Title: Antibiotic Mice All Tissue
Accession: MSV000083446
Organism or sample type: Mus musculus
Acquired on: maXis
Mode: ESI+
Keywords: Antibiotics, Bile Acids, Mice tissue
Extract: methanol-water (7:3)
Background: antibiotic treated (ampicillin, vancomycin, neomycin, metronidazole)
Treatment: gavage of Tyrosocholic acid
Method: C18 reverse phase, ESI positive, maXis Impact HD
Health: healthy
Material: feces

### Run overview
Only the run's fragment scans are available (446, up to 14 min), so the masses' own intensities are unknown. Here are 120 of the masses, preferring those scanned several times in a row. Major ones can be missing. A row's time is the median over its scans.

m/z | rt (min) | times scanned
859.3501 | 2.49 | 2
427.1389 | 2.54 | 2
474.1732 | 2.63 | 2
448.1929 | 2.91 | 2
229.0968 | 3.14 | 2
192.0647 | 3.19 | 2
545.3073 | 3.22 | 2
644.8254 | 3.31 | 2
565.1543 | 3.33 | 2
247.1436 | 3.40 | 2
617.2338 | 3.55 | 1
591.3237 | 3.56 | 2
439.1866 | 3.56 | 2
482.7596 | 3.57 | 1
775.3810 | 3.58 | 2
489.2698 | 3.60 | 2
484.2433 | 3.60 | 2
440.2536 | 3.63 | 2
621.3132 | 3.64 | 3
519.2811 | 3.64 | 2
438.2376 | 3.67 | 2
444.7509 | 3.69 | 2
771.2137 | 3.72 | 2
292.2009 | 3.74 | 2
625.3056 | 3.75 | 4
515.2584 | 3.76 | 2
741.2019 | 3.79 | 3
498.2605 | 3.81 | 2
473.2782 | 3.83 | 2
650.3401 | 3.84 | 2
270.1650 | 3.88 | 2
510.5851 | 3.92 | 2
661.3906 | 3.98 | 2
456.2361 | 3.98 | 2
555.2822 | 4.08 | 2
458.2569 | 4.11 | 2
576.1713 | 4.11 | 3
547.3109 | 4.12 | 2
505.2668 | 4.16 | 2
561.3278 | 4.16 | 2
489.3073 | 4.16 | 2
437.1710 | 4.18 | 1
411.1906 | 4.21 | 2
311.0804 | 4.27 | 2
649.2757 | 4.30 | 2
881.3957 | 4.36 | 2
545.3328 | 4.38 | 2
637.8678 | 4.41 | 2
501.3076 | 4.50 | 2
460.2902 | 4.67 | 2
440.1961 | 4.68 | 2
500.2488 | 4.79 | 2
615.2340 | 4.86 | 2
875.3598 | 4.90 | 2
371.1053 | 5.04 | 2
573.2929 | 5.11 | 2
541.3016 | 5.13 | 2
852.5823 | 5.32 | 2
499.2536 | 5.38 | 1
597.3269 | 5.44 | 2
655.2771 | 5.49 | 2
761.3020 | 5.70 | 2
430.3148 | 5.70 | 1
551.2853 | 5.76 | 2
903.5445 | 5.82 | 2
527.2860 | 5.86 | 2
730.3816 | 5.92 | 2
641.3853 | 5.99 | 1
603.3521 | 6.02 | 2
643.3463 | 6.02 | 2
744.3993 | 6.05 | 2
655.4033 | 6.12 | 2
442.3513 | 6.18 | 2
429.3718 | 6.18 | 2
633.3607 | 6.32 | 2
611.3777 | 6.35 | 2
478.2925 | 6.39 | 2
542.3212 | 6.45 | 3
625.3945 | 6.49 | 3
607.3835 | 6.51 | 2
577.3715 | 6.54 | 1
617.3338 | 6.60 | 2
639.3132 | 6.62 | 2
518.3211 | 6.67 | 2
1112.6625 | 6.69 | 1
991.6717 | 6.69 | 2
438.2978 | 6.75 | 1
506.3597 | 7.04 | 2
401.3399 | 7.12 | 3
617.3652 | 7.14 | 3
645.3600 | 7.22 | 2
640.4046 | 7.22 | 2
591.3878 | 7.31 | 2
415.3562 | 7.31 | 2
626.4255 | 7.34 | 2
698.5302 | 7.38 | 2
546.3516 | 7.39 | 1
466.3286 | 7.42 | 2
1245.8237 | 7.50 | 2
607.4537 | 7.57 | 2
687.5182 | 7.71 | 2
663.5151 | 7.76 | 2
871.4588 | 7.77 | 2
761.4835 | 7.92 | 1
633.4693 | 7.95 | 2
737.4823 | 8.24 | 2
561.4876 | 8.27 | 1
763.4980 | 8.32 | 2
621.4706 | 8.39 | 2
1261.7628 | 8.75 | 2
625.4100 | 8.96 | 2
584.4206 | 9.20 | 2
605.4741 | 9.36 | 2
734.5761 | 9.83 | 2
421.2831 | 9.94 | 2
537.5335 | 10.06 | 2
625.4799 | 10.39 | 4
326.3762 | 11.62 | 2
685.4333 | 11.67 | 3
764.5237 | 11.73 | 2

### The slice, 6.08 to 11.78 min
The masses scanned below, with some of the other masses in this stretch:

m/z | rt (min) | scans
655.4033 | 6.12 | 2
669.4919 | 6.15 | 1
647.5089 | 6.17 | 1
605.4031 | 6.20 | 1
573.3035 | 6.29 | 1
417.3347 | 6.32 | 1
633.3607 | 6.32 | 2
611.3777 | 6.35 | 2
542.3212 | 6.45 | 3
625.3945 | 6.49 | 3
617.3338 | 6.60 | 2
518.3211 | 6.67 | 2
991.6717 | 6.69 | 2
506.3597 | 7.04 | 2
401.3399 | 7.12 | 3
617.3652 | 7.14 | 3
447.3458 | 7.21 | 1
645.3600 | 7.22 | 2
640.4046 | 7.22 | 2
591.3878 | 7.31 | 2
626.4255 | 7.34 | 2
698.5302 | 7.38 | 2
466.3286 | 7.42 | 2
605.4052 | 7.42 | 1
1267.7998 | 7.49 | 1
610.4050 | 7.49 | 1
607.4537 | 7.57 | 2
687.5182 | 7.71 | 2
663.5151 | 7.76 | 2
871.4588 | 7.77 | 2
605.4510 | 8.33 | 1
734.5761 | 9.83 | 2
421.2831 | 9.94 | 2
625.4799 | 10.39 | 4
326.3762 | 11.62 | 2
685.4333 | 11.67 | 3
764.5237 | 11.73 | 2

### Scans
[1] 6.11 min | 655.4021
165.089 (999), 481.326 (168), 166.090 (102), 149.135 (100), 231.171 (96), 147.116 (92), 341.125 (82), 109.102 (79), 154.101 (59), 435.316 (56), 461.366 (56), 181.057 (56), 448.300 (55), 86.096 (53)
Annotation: Tentative composition C35H59O11+. A better scan would help confirm this.
Annotated peaks: 165.089 C10H13O2+; 147.116 C11H15+; 109.102 C8H13+

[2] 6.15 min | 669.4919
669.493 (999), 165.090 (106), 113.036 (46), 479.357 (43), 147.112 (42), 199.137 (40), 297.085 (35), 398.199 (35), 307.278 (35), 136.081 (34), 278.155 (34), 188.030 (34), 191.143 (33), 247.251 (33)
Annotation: Tentative composition C36H70NaO9+. Another ion of the same compound would help confirm this.
Annotated peaks: 669.493 C36H70NaO9+ precursor; 479.357 C25H51O8+; 191.143 C13H19O+; 188.030 C7H8O6+•; 165.090 C10H13O2+

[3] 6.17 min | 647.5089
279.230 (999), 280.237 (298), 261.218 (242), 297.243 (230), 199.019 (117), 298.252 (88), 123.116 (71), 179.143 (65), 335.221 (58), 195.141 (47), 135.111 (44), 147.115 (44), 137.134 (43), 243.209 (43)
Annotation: Tentative composition C36H71O9+.
Annotated peaks: 335.221 C20H31O4+; 297.243 C18H33O3+; 279.230 C18H31O2+; 243.209 C18H27+; 179.143 C12H19O+; 123.116 C9H15+

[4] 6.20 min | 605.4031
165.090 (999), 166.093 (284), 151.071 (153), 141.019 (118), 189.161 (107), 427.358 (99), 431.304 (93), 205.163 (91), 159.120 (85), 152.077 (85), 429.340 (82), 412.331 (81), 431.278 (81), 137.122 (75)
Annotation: Tentative composition C35H57O8+. A better scan would help confirm this.
Annotated peaks: 431.278 C26H39O5+; 427.358 C29H47O2+; 165.090 C10H13O2+

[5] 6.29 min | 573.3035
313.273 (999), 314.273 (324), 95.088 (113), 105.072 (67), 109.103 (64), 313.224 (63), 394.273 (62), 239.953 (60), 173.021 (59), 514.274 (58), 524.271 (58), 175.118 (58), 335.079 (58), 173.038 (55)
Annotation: Probably LPI 16:0, C25H49O12P, as [M+H]+.
Annotated peaks: 313.273 C19H37O3+; 173.021 C3H10O6P+

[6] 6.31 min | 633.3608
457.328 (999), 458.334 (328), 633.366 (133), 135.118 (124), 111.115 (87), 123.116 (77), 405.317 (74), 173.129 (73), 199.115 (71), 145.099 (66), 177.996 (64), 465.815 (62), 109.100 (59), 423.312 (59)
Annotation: Tentative composition C33H54NaO10+.
Annotated peaks: 633.366 C33H54NaO10+ precursor; 457.328 C27H46NaO4+; 423.312 C25H43O5+; 405.317 C22H45O6+; 123.116 C9H15+; 109.100 C8H13+

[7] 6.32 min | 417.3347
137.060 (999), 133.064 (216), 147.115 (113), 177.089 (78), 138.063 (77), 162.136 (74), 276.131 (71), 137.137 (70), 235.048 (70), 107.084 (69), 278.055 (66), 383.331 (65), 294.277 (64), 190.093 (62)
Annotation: Tentative composition C27H45O3+.
Annotated peaks: 177.089 C11H13O2+; 137.060 C8H9O2+; 133.064 C9H9O+

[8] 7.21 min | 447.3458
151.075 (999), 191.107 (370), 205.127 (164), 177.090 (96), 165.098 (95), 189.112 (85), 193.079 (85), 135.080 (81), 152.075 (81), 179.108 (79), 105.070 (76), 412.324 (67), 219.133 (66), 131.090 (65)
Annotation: Ion C28H47O4+, likely [M+H]+ of C28H46O4; structure open.
Ranked candidates for C28H46O4 [M+H]+: 13'-Carboxy-gamma-tocopherol, Cc1c(O)cc2c(c1C)OC(C)(CCCC(C)CCCC(C)CCCC(C)C(=O)O)CC2 (0.22); 4-(3,4-dimethoxyphenyl)but-3-enyl hexadecanoate, CCCCCCCCCCCCCCCC(=O)OCCC=Cc1ccc(OC)c(OC)c1 (0.03); none of these (0.75)
Annotated peaks: 191.107 C12H15O2+; 189.112 C9H17O4+; 177.090 C11H13O2+; 151.075 C9H11O2+; 135.080 C9H11O+; 105.070 C8H9+

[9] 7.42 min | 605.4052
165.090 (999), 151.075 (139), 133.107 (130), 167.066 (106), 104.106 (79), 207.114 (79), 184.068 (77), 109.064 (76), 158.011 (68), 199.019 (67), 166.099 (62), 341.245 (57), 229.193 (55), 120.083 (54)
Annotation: Tentative composition C35H57O8+.
Annotated peaks: 341.245 C23H33O2+; 229.193 C17H25+; 165.090 C10H13O2+; 151.075 C9H11O2+; 109.064 C7H9O+

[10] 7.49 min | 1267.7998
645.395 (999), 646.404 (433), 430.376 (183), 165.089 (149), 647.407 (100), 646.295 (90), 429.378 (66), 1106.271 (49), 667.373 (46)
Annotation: Tentative composition C70H116NaO18+. Some main peaks are unassigned, so the spectrum may be mixed.

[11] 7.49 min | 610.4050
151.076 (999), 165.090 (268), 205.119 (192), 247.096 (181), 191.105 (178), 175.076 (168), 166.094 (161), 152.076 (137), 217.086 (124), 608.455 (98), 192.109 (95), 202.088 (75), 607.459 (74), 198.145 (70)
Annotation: Tentative composition C34H57O9+. The selected precursor is its M+1 isotope peak.

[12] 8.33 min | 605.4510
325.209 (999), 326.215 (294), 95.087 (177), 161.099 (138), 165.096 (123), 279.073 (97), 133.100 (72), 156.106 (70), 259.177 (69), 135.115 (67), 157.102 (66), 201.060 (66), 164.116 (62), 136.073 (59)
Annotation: Small ions: 157.102 C12H13+, 133.100 C10H13+. Formula: undetermined. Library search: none.

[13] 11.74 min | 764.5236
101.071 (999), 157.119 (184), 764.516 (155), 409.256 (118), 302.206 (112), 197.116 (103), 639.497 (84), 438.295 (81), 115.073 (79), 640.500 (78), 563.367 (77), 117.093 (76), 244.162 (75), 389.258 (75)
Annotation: Small ions: 101.071 C4H9N2O+. Formula: undetermined. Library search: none.

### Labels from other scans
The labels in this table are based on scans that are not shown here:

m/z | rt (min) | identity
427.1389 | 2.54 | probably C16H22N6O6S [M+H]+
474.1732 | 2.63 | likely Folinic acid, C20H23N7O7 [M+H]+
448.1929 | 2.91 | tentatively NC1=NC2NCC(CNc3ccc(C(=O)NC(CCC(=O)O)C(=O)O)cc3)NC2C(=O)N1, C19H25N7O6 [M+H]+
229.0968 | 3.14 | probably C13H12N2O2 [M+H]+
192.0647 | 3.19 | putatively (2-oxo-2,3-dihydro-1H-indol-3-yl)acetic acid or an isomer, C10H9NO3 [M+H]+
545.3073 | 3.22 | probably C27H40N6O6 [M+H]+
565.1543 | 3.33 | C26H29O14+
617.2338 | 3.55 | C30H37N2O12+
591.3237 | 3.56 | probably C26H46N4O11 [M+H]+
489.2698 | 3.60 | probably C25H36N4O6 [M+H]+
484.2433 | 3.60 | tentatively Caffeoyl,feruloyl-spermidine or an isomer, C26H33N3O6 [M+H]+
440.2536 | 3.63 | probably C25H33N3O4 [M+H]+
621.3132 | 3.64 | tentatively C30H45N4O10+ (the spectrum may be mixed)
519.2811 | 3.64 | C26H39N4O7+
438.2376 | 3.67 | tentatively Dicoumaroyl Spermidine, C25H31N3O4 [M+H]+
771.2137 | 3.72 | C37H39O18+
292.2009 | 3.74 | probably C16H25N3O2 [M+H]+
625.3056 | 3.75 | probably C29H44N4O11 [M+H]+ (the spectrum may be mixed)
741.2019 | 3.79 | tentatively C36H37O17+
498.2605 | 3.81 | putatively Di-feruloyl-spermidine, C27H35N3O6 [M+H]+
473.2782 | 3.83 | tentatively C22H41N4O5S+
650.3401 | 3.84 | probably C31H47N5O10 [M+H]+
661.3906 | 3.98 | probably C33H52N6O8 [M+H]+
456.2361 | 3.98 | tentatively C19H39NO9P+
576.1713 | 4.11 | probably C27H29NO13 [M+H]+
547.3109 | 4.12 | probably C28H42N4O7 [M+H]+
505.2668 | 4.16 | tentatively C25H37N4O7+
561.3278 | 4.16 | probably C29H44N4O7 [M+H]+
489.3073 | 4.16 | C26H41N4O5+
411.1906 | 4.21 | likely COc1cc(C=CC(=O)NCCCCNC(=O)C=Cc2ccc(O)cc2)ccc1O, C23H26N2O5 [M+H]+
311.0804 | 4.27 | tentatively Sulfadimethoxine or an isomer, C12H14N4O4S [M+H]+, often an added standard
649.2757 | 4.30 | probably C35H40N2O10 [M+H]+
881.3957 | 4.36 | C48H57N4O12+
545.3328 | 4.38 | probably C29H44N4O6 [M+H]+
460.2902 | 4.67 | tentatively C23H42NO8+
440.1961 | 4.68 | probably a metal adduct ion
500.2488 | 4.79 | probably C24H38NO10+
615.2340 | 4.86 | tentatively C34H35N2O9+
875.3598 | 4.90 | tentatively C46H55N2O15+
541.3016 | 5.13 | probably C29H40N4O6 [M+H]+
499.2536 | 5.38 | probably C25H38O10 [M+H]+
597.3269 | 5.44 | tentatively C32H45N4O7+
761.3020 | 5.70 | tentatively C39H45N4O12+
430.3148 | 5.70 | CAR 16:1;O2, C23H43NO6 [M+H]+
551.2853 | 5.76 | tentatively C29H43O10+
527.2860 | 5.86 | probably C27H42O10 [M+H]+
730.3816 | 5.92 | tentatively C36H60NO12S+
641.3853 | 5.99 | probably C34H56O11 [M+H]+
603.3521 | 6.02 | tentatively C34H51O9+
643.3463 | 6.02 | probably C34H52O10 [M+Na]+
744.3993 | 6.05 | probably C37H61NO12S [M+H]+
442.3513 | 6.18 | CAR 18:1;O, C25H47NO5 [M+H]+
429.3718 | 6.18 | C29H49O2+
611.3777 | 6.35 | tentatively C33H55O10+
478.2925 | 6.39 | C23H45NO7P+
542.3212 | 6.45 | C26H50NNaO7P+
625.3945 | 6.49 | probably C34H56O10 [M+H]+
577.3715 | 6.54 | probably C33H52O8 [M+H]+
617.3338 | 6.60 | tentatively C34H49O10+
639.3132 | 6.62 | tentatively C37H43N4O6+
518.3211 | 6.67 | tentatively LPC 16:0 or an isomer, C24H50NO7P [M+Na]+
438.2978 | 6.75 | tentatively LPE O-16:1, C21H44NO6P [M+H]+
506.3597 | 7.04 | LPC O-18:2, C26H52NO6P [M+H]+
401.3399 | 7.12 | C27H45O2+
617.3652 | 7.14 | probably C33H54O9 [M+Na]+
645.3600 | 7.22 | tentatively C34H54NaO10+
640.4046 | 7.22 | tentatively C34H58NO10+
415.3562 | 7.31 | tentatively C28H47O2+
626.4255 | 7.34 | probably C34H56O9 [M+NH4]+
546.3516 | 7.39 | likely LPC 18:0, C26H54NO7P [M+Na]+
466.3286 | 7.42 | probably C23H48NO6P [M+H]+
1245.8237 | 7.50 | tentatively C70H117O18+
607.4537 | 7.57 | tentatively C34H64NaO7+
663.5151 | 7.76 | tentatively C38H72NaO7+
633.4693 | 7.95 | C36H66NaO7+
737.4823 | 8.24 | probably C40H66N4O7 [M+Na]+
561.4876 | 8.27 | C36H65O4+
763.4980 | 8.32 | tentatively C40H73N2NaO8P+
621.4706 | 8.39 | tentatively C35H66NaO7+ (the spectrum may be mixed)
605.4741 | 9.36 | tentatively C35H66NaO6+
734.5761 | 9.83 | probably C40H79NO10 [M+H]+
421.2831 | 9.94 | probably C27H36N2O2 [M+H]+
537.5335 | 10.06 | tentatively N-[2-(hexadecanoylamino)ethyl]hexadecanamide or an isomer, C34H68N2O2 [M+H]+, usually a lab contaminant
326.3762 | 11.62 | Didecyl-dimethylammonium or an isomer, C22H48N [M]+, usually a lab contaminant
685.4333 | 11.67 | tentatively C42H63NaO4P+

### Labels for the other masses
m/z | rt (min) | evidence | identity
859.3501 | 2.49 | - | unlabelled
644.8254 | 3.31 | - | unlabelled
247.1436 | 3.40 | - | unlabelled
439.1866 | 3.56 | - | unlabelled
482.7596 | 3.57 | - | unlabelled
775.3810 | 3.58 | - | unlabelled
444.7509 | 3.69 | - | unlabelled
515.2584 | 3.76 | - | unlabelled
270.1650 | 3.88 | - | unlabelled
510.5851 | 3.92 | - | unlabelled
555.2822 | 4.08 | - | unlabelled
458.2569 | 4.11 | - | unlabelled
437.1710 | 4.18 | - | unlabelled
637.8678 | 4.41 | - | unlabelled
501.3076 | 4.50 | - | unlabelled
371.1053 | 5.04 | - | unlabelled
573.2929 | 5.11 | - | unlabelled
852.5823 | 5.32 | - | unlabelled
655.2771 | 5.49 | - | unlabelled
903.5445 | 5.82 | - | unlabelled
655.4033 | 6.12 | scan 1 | tentatively C35H59O11+
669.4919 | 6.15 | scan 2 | tentatively C36H70NaO9+
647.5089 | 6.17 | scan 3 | tentatively C36H71O9+
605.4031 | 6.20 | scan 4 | tentatively C35H57O8+
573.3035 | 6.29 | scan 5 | likely LPI 16:0, C25H49O12P [M+H]+
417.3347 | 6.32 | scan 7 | tentatively C27H45O3+
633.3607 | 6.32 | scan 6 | tentatively C33H54NaO10+
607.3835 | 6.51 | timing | probably [M+H-H2O]+ of the molecule that gives 625.3945 (C34H56O10)
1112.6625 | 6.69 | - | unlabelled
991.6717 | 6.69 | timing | probably [2M+H]+ of the molecule that gives 518.3211 (tentatively LPC 16:0 or an isomer)
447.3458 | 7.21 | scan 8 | probably C28H46O4 [M+H]+
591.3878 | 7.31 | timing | probably [M+H-H2O]+ of the molecule that gives 626.4255 (C34H56O9)
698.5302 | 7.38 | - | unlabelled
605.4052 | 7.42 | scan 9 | tentatively C35H57O8+
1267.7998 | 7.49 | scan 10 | tentatively C70H116NaO18+ (the spectrum may be mixed)
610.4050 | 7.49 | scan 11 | perhaps an isotope peak of C34H57O9+
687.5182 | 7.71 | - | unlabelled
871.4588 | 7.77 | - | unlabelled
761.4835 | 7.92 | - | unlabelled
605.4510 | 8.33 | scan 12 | unlabelled
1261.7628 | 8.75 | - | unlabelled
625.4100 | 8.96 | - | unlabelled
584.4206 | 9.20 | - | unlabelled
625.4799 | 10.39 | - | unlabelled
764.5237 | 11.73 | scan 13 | unlabelled

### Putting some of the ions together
- At 6.49 min, 2 masses probably come from one molecule, C34H56O10: 625.3945 [M+H]+ and 607.3835 [M+H-H2O]+.
- At 6.67 min, 2 masses probably come from one molecule, tentatively LPC 16:0 or an isomer (C24H50NO7P): 518.3211 [M+Na]+ and 991.6717 [2M+H]+.
- At 7.34 min, 2 masses probably come from one molecule, C34H56O9: 626.4255 [M+NH4]+ and 591.3878 [M+H-H2O]+.